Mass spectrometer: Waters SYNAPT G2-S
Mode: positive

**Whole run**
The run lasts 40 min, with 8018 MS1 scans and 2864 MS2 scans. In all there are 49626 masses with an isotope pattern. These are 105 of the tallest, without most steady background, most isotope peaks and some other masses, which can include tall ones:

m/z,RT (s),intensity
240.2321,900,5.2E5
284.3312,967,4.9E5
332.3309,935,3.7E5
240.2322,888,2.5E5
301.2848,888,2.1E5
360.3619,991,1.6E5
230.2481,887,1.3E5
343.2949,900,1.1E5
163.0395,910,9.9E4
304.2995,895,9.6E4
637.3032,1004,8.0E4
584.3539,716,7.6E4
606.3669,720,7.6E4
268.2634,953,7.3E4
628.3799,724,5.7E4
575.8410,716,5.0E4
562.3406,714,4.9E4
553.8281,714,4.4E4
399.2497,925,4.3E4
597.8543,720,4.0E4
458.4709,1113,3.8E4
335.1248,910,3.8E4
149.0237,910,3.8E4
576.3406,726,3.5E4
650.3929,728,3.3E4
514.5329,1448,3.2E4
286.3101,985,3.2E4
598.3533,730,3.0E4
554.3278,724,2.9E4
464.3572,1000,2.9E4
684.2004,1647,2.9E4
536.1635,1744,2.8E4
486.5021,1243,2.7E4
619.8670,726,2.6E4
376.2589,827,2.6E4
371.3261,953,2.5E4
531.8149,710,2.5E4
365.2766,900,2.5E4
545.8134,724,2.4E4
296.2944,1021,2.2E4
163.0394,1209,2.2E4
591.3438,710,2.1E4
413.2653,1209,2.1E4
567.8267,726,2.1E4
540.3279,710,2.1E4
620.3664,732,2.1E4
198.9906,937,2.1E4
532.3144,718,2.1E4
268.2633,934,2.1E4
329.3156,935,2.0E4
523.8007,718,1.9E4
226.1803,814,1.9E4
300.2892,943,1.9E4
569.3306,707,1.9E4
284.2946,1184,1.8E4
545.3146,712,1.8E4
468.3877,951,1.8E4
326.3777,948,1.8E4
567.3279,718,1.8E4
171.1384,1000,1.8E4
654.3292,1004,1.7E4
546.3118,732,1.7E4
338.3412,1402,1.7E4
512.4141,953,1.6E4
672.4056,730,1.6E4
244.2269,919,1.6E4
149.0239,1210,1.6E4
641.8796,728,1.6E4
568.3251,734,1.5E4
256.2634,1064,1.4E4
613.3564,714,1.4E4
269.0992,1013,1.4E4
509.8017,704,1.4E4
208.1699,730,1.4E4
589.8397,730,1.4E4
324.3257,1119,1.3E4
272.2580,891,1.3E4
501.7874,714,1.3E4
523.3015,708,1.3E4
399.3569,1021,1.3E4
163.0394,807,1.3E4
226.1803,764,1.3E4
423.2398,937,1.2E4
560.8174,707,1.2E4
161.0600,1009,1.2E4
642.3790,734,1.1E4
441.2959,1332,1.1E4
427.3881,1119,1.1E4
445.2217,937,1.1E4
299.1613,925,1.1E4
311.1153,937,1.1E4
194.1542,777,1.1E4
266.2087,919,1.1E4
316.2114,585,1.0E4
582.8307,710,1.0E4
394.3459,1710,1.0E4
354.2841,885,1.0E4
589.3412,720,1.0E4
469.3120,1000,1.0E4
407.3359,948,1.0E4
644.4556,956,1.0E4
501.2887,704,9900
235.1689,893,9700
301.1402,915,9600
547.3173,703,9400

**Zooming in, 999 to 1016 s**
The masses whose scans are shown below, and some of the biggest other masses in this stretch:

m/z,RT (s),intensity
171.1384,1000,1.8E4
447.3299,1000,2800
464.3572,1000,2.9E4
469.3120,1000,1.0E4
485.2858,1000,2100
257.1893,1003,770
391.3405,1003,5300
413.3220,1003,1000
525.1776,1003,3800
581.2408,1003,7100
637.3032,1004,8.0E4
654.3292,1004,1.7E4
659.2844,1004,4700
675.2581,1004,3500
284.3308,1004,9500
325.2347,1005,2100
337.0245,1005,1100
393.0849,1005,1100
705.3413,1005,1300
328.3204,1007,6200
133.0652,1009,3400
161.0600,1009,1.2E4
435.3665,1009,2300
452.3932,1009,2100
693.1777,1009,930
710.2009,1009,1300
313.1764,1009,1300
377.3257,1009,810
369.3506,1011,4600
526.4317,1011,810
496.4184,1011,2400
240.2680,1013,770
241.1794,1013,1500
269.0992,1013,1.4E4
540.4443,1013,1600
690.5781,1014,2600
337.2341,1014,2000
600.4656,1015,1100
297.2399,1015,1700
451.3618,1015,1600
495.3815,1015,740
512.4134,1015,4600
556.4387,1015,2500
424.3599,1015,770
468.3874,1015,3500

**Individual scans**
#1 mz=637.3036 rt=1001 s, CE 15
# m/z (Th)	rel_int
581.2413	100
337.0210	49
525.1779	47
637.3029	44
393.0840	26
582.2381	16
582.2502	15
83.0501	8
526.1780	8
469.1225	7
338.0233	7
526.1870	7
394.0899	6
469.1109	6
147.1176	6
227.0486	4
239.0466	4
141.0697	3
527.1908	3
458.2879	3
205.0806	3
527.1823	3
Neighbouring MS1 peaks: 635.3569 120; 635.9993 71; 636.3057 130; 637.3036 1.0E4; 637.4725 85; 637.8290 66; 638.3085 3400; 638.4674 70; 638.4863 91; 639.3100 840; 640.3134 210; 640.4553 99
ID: Best ion formula, uncertain: C33H51O8P2+. (p = 0.58).
Assigned peaks:
83.0501: C5H7O+
147.1176: C11H15+
393.0840: C15H23O8P2+
469.1109: C21H27O8P2+ (loss of C12H24)
525.1779: C25H35O8P2+ (loss of C8H16)
581.2413: C29H43O8P2+ (loss of C4H8)
637.3029: precursor

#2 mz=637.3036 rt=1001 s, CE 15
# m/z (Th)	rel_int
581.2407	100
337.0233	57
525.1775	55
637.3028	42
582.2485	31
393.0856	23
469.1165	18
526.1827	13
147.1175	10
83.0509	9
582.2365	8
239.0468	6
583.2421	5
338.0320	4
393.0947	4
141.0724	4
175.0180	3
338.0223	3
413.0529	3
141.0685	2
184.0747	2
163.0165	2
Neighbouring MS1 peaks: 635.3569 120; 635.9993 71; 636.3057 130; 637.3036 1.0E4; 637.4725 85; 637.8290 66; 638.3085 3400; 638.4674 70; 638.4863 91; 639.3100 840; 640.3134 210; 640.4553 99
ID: Best ion formula, uncertain: C33H51O8P2+. Another ion of the same compound would help confirm this. (p = 0.74).
Assigned peaks:
147.1175: C11H15+
393.0856: C15H23O8P2+
469.1165: C21H27O8P2+ (loss of C12H24)
525.1775: C25H35O8P2+ (loss of C8H16)
581.2407: C29H43O8P2+ (loss of C4H8)
637.3028: precursor

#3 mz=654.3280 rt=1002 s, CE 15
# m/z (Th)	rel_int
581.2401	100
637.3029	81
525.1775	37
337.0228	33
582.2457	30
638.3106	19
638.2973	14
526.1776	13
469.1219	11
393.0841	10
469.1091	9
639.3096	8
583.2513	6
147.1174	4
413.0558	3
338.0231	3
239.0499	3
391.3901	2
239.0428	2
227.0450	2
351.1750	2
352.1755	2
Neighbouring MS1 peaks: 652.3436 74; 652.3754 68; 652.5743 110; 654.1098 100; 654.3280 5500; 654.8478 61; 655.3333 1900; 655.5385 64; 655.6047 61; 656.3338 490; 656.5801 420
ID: Appears at about the same time as scan 1, and together they fit one molecule, C33H50O8P2, as [M+H]+ there and [M+NH4]+ here. [M+NH4]+ of C33H50O8P2; best candidate, uncertain: CC(C)(C)c1ccc(OP2(=O)OCC3(CO2)COP(=O)(Oc2ccc(C(C)(C)C)cc2C(C)(C)C)OC3)c(C(C)(C)C)c1. (p = 0.62).
Possible structures for C33H50O8P2 [M+NH4]+ (probability):
CC(C)(C)c1ccc(OP2(=O)OCC3(CO2)COP(=O)(Oc2ccc(C(C)(C)C)cc2C(C)(C)C)OC3)c(C(C)(C)C)c1 (0.62)
something else (0.38)
Assigned peaks:
147.1174: C11H15+
393.0841: C15H23O8P2+
525.1775: C25H35O8P2+ (loss of C8H19N)
526.1776: C24H34NO8P2+ (loss of C9H20)
581.2401: C29H43O8P2+ (loss of C4H11N)
637.3029: C33H51O8P2+ (loss of NH3)
638.2973: C32H50NO8P2+ (loss of CH4)

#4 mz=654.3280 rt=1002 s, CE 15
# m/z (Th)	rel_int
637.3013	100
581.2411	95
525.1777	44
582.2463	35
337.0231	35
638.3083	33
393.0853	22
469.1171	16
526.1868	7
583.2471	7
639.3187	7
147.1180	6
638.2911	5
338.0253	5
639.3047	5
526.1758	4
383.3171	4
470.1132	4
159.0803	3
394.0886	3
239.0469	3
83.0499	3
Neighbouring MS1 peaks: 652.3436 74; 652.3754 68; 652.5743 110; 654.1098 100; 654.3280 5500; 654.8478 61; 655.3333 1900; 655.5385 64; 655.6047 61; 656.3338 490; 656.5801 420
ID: Appears at about the same time as scan 1, and the two masses fit one molecule, C33H50O8P2, as [M+H]+ there and [M+NH4]+ here. [M+NH4]+ of C33H50O8P2; best candidate, uncertain: CC(C)(C)c1ccc(OP2(=O)OCC3(CO2)COP(=O)(Oc2ccc(C(C)(C)C)cc2C(C)(C)C)OC3)c(C(C)(C)C)c1. A better scan would help confirm this. (p = 0.60).
Possible structures for C33H50O8P2 [M+NH4]+ (probability):
CC(C)(C)c1ccc(OP2(=O)OCC3(CO2)COP(=O)(Oc2ccc(C(C)(C)C)cc2C(C)(C)C)OC3)c(C(C)(C)C)c1 (0.60)
something else (0.40)
Assigned peaks:
147.1180: C11H15+
393.0853: C15H23O8P2+
469.1171: C21H27O8P2+ (loss of C12H27N)
525.1777: C25H35O8P2+ (loss of C8H19N)
526.1758: C24H34NO8P2+ (loss of C9H20)
581.2411: C29H43O8P2+ (loss of C4H11N)
637.3013: C33H51O8P2+ (loss of NH3)
638.2911: C32H50NO8P2+ (loss of CH4)

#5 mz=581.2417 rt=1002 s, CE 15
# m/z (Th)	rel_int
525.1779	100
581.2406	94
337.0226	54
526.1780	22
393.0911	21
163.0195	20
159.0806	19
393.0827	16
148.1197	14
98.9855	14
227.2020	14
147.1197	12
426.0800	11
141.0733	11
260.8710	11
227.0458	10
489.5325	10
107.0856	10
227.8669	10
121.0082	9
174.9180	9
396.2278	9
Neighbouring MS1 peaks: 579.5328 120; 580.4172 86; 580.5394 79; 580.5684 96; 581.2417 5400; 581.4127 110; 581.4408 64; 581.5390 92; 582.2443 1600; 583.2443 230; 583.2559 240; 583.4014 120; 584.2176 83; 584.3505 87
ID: Comes out with scan 3, whose fragments include this mass, so it may be a piece formed before the scan. Going by this scan only: Neutral losses: C4H8 to 525.1779. By mass alone: 107.0856 C8H11+.

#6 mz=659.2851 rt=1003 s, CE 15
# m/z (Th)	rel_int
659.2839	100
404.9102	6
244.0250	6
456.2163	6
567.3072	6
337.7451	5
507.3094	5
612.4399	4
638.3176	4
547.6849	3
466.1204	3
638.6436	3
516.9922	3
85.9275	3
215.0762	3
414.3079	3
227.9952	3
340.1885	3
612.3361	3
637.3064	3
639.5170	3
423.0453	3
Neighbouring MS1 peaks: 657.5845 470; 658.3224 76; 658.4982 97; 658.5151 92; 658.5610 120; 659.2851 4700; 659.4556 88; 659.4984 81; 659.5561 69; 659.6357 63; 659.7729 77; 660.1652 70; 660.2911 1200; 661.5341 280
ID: Elutes with scan 3, and the two masses fit one molecule, C33H50O8P2, as [M+NH4]+ there and [M+Na]+ here. That would make the ion C33H50NaO8P2+.

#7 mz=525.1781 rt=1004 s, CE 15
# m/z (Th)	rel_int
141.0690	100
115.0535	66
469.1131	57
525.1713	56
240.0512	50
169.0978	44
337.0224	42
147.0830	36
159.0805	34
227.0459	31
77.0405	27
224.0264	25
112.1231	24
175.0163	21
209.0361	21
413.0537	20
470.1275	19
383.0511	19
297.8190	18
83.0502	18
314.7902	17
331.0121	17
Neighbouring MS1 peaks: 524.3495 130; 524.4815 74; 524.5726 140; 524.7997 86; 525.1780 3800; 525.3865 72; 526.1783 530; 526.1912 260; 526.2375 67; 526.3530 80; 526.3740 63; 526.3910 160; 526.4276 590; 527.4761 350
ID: Comes out with scan 3, whose fragments include this mass, so it may be a piece broken off in the ion source. From this scan alone: Neutral losses: C4H8 to 469.1131. Formula candidates: C26H29N4O6S+ 0.16.

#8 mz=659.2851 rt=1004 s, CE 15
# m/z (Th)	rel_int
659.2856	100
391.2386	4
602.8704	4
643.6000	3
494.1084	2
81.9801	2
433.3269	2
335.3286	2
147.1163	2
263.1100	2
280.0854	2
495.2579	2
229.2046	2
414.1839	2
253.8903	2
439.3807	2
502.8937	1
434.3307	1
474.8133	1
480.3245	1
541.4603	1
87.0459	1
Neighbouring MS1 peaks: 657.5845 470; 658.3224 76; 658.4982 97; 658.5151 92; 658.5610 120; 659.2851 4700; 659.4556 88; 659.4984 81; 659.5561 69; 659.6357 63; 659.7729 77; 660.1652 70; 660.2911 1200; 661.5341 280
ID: Elutes with scan 3, and together they fit one molecule, C33H50O8P2, as [M+NH4]+ there and [M+Na]+ here. So this ion is probably C33H50NaO8P2+.

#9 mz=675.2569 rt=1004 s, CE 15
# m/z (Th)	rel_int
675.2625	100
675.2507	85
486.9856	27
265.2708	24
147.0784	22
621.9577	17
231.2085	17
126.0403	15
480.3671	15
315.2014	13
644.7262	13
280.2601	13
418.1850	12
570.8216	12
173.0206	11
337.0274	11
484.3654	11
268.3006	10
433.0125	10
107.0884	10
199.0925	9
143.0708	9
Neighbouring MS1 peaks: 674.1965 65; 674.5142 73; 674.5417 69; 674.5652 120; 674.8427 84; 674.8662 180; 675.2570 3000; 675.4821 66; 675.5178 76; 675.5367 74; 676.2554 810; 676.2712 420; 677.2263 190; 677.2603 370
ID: Elutes with scan 3, and the two masses fit one molecule, C33H50O8P2, as [M+NH4]+ there and [M+K]+ here. That would make the ion C33H50KO8P2+.

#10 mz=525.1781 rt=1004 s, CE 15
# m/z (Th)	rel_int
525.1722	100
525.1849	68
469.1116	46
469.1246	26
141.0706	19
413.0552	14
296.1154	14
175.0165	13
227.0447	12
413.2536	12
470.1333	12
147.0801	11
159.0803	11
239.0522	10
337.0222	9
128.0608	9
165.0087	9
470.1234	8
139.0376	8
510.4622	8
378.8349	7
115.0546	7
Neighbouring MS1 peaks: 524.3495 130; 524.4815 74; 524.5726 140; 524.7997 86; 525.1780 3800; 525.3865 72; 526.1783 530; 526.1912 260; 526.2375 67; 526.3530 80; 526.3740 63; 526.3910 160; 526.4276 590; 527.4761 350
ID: Comes out with scan 3, which has this ion among its fragments, so it may be a piece formed before the scan. Going by this scan only: Neutral losses: C4H8 to 469.1116.

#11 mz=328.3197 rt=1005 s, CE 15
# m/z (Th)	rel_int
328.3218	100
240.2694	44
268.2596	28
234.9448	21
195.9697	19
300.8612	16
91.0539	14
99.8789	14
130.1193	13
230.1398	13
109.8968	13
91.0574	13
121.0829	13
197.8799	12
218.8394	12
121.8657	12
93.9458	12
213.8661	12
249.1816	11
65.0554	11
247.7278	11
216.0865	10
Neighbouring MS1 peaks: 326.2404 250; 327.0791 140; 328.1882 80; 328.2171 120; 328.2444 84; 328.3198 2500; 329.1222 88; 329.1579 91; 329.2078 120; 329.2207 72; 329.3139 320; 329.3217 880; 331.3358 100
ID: Best ion formula, uncertain: C20H42NO2+. Much of the strong signal is not assigned to this ion.

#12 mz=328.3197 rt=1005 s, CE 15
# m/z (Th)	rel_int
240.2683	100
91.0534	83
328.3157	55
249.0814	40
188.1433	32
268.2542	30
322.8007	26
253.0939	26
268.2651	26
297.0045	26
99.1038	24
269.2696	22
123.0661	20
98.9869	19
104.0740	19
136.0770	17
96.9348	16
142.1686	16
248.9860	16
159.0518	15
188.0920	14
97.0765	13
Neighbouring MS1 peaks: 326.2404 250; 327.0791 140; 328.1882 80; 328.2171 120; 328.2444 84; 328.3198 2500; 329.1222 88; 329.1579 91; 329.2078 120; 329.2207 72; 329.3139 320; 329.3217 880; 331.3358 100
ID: Best ion formula, uncertain: C20H42NO2+.

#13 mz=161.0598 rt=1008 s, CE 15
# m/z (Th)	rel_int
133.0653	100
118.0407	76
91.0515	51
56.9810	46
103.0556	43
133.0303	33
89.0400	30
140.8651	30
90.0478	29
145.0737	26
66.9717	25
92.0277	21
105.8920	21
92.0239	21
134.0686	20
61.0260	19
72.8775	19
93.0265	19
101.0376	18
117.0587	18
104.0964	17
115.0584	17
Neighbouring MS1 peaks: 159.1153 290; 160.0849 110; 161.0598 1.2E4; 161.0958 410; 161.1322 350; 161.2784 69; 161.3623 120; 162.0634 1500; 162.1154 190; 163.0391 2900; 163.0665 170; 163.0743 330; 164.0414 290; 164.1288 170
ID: Ion formula C10H9O2+; adduct and structure open. Much of the strong signal is not assigned to this ion.

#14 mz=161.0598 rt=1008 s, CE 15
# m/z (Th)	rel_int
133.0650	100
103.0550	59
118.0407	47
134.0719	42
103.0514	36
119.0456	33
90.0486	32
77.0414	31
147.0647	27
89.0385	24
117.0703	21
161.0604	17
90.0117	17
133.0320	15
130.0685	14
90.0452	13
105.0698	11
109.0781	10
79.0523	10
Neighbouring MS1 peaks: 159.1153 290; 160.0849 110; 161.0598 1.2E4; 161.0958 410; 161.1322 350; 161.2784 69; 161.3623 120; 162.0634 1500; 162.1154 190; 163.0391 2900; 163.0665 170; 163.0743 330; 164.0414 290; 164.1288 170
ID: Ion formula C10H9O2+; adduct and structure open. (p = 0.96).
Assigned peaks:
79.0523: C6H7+ (loss of C4H2O2)
89.0385: C7H5+ (loss of C3H4O2)
103.0550: C8H7+ (loss of C2H2O2)
105.0698: C8H9+ (loss of C2O2)
117.0703: C9H9+ (loss of CO2)
133.0650: C9H9O+ (loss of CO)
161.0604: precursor

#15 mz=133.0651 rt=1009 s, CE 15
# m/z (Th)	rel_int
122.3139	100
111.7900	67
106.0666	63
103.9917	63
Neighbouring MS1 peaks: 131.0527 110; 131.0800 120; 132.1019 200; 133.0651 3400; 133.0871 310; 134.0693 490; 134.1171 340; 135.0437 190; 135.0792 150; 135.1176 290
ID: Appears at about the same time as scan 13, whose fragments include this mass, so it may be a piece broken off in the ion source. From this scan alone: Ion formula C9H9O+; adduct and structure open. May be an in-source fragment. Much of the strong signal is not assigned to this ion.

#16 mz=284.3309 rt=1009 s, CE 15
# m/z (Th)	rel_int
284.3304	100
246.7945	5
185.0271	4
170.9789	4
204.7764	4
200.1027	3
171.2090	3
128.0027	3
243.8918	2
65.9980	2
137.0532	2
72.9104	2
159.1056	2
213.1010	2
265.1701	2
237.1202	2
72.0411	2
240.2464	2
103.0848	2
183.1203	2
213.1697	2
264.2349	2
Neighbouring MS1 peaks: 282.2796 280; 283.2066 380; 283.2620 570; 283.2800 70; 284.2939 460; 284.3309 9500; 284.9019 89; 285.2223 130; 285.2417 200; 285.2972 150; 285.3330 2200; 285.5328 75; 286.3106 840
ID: By mass alone: 171.2090 C12H27+.

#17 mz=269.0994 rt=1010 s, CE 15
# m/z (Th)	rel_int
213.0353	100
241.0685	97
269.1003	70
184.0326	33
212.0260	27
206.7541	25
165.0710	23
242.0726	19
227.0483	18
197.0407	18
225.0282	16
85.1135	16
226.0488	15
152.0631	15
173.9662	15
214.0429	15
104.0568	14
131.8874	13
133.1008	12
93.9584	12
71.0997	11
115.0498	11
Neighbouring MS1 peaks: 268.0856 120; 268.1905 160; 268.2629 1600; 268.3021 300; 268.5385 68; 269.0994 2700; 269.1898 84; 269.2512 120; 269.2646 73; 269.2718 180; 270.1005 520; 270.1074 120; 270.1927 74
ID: [M+H]+ of C17H16OS; best candidate, uncertain: 2,4-Diethyl-thioxanthen-9-one, CCc1cc(CC)c2sc3ccccc3c(=O)c2c1. (p = 0.56). Class: Benzothiophenes.
Possible structures for C17H16OS [M+H]+ (probability):
2,4-Diethyl-thioxanthen-9-one, CCc1cc(CC)c2sc3ccccc3c(=O)c2c1 (0.56)
something else (0.44)
Assigned peaks:
133.1008: C10H13+ (loss of C7H4OS)
197.0407: C13H9S+ (loss of C4H8O)
213.0353: C13H9OS+ (loss of C4H8)
241.0685: C15H13OS+ (loss of C2H4)
269.1003: precursor

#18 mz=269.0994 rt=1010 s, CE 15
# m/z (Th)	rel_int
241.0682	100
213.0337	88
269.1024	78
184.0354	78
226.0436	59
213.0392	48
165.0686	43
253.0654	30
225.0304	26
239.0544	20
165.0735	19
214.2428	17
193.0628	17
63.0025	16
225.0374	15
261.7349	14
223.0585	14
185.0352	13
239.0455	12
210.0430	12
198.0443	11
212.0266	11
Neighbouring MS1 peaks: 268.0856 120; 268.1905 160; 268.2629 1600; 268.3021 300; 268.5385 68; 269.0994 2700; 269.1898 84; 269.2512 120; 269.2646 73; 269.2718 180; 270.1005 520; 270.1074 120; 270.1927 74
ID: [M+H]+ of C17H16OS; best candidate, uncertain: 2,4-Diethyl-thioxanthen-9-one, CCc1cc(CC)c2sc3ccccc3c(=O)c2c1. (p = 0.63).
Possible structures for C17H16OS [M+H]+ (probability):
2,4-Diethyl-thioxanthen-9-one, CCc1cc(CC)c2sc3ccccc3c(=O)c2c1 (0.63)
1,2-diethylthioxanthen-9-one, CCc1ccc2sc3ccccc3c(=O)c2c1CC (0.03)
something else (0.34)
Assigned peaks:
165.0686: C13H9+ (loss of C4H8OS)
165.0735: C10H13S+ (loss of C7H4O)
193.0628: C14H9O+ (loss of C3H8S)
213.0337: C13H9OS+ (loss of C4H8)
223.0585: C15H11S+ (loss of C2H6O)
225.0374: C14H9OS+ (loss of C3H8)
241.0682: C15H13OS+ (loss of C2H4)
253.0654: C16H13OS+ (loss of CH4)

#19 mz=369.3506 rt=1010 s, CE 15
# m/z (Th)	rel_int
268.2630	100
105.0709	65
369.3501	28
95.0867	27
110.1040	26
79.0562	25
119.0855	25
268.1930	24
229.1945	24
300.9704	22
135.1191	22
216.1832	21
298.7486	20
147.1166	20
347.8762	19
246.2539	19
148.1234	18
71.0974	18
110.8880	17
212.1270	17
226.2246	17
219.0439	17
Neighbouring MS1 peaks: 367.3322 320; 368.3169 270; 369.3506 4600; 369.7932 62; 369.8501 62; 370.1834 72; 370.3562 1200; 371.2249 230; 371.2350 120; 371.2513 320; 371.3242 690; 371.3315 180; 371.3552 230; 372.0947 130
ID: Best ion formula, uncertain: C27H45+. This spectrum alone may not be enough to confirm it. Much of the strong signal is not assigned to this ion.

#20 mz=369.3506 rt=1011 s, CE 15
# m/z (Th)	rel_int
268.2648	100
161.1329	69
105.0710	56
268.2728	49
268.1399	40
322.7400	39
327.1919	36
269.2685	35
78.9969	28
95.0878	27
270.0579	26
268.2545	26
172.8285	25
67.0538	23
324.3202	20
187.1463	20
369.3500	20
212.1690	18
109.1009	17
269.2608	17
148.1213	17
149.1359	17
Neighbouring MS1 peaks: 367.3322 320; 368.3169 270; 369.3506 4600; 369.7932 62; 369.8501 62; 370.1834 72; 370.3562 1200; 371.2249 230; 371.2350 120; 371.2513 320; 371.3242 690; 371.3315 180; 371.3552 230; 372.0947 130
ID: Best ion formula, uncertain: C27H45+. This spectrum alone may not be enough to confirm it. Much of the strong signal is not assigned to this ion.

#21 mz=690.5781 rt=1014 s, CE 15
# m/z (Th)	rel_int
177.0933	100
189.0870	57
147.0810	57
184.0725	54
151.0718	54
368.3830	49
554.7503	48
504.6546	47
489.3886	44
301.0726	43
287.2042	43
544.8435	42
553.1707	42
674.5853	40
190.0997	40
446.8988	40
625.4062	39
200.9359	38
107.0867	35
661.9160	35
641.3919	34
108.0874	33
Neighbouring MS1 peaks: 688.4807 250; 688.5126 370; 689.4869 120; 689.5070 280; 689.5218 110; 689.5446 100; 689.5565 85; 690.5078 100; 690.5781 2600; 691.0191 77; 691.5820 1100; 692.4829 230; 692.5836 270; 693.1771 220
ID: By mass alone: 107.0867 C8H11+.

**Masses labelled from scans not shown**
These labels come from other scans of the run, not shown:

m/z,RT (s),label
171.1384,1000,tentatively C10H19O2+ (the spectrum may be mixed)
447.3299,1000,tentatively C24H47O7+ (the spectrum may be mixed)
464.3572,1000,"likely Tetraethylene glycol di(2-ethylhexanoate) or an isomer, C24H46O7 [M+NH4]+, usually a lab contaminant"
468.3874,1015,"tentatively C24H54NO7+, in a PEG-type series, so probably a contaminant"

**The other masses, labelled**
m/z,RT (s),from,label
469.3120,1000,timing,"probably [M+Na]+ of the molecule that gives 464.3572 (likely Tetraethylene glycol di(2-ethylhexanoate) or an isomer), usually a lab contaminant"
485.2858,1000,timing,"probably [M+K]+ of the molecule that gives 464.3572 (likely Tetraethylene glycol di(2-ethylhexanoate) or an isomer), usually a lab contaminant"
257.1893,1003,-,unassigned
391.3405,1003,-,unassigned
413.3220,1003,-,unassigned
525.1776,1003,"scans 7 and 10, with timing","probably an in-source fragment of the molecule that gives 654.3292 (C33H50O8P2), usually a lab contaminant"
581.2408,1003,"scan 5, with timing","probably an in-source fragment of the molecule that gives 654.3292 (C33H50O8P2), usually a lab contaminant"
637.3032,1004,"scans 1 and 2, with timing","probably [M+H]+ of the molecule that gives 654.3292 (C33H50O8P2), usually a lab contaminant"
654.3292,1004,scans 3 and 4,"tentatively CC(C)(C)c1ccc(OP2(=O)OCC3(CO2)COP(=O)(Oc2ccc(C(C)(C)C)cc2C(C)(C)C)OC3)c(C(C)(C)C)c1, C33H50O8P2 [M+NH4]+, usually a lab contaminant"
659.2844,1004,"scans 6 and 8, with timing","probably [M+Na]+ of the molecule that gives 654.3292 (C33H50O8P2), usually a lab contaminant"
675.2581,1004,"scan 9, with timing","probably [M+K]+ of the molecule that gives 654.3292 (C33H50O8P2), usually a lab contaminant"
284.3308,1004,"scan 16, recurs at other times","unassigned (perhaps background, or a peak's tail)"
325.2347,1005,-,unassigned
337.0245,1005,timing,"probably an in-source fragment of the molecule that gives 654.3292 (C33H50O8P2), usually a lab contaminant"
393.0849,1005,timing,"probably an in-source fragment of the molecule that gives 654.3292 (C33H50O8P2), usually a lab contaminant"
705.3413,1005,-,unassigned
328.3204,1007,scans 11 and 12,tentatively C20H42NO2+ (the spectrum may be mixed)
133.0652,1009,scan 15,probably C9H9O+ (the spectrum may be mixed)
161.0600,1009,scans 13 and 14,probably C10H9O2+ (the spectrum may be mixed)
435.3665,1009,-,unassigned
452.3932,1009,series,"probably an ethoxylated polymer, in a series 44.026 Da apart in neutral mass"
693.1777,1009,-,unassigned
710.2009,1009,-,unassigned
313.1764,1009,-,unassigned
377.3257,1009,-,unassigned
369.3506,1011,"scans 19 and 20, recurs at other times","tentatively C27H45+ (the spectrum may be mixed) (perhaps background, or a peak's tail)"
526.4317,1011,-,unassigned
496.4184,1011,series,"probably an ethoxylated polymer, in a series 44.026 Da apart in neutral mass"
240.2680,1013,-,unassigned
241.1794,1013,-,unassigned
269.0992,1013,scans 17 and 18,"tentatively 2,4-Diethyl-thioxanthen-9-one, C17H16OS [M+H]+, usually a lab contaminant"
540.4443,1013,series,"probably an ethoxylated polymer, in a series 44.026 Da apart in neutral mass"
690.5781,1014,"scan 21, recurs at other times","unassigned (perhaps background, or a peak's tail)"
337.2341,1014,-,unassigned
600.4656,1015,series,"probably an ethoxylated polymer, in a series 44.026 Da apart in neutral mass"
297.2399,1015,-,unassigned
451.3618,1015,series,"probably an ethoxylated polymer, in a series 44.026 Da apart in neutral mass"
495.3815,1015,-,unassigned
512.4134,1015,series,"probably an ethoxylated polymer, in a series 44.026 Da apart in neutral mass"
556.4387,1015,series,"probably an ethoxylated polymer, in a series 44.026 Da apart in neutral mass"
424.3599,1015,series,"probably an ethoxylated polymer, in a series 44.026 Da apart in neutral mass"

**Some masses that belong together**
- At 1000 s, 3 masses probably come from one molecule, likely Tetraethylene glycol di(2-ethylhexanoate) or an isomer (C24H46O7), usually a lab contaminant: 464.3572 [M+NH4]+, 469.3120 [M+Na]+ and 485.2858 [M+K]+.
- At 1004 s, 8 masses probably come from one molecule, tentatively CC(C)(C)c1ccc(OP2(=O)OCC3(CO2)COP(=O)(Oc2ccc(C(C)(C)C)cc2C(C)(C)C)OC3)c(C(C)(C)C)c1 (C33H50O8P2), usually a lab contaminant: 654.3292 [M+NH4]+, 637.3032 [M+H]+, 659.2844 [M+Na]+, 675.2581 [M+K]+, 337.0245 fragment, 393.0849 fragment, 525.1776 fragment and 581.2408 fragment.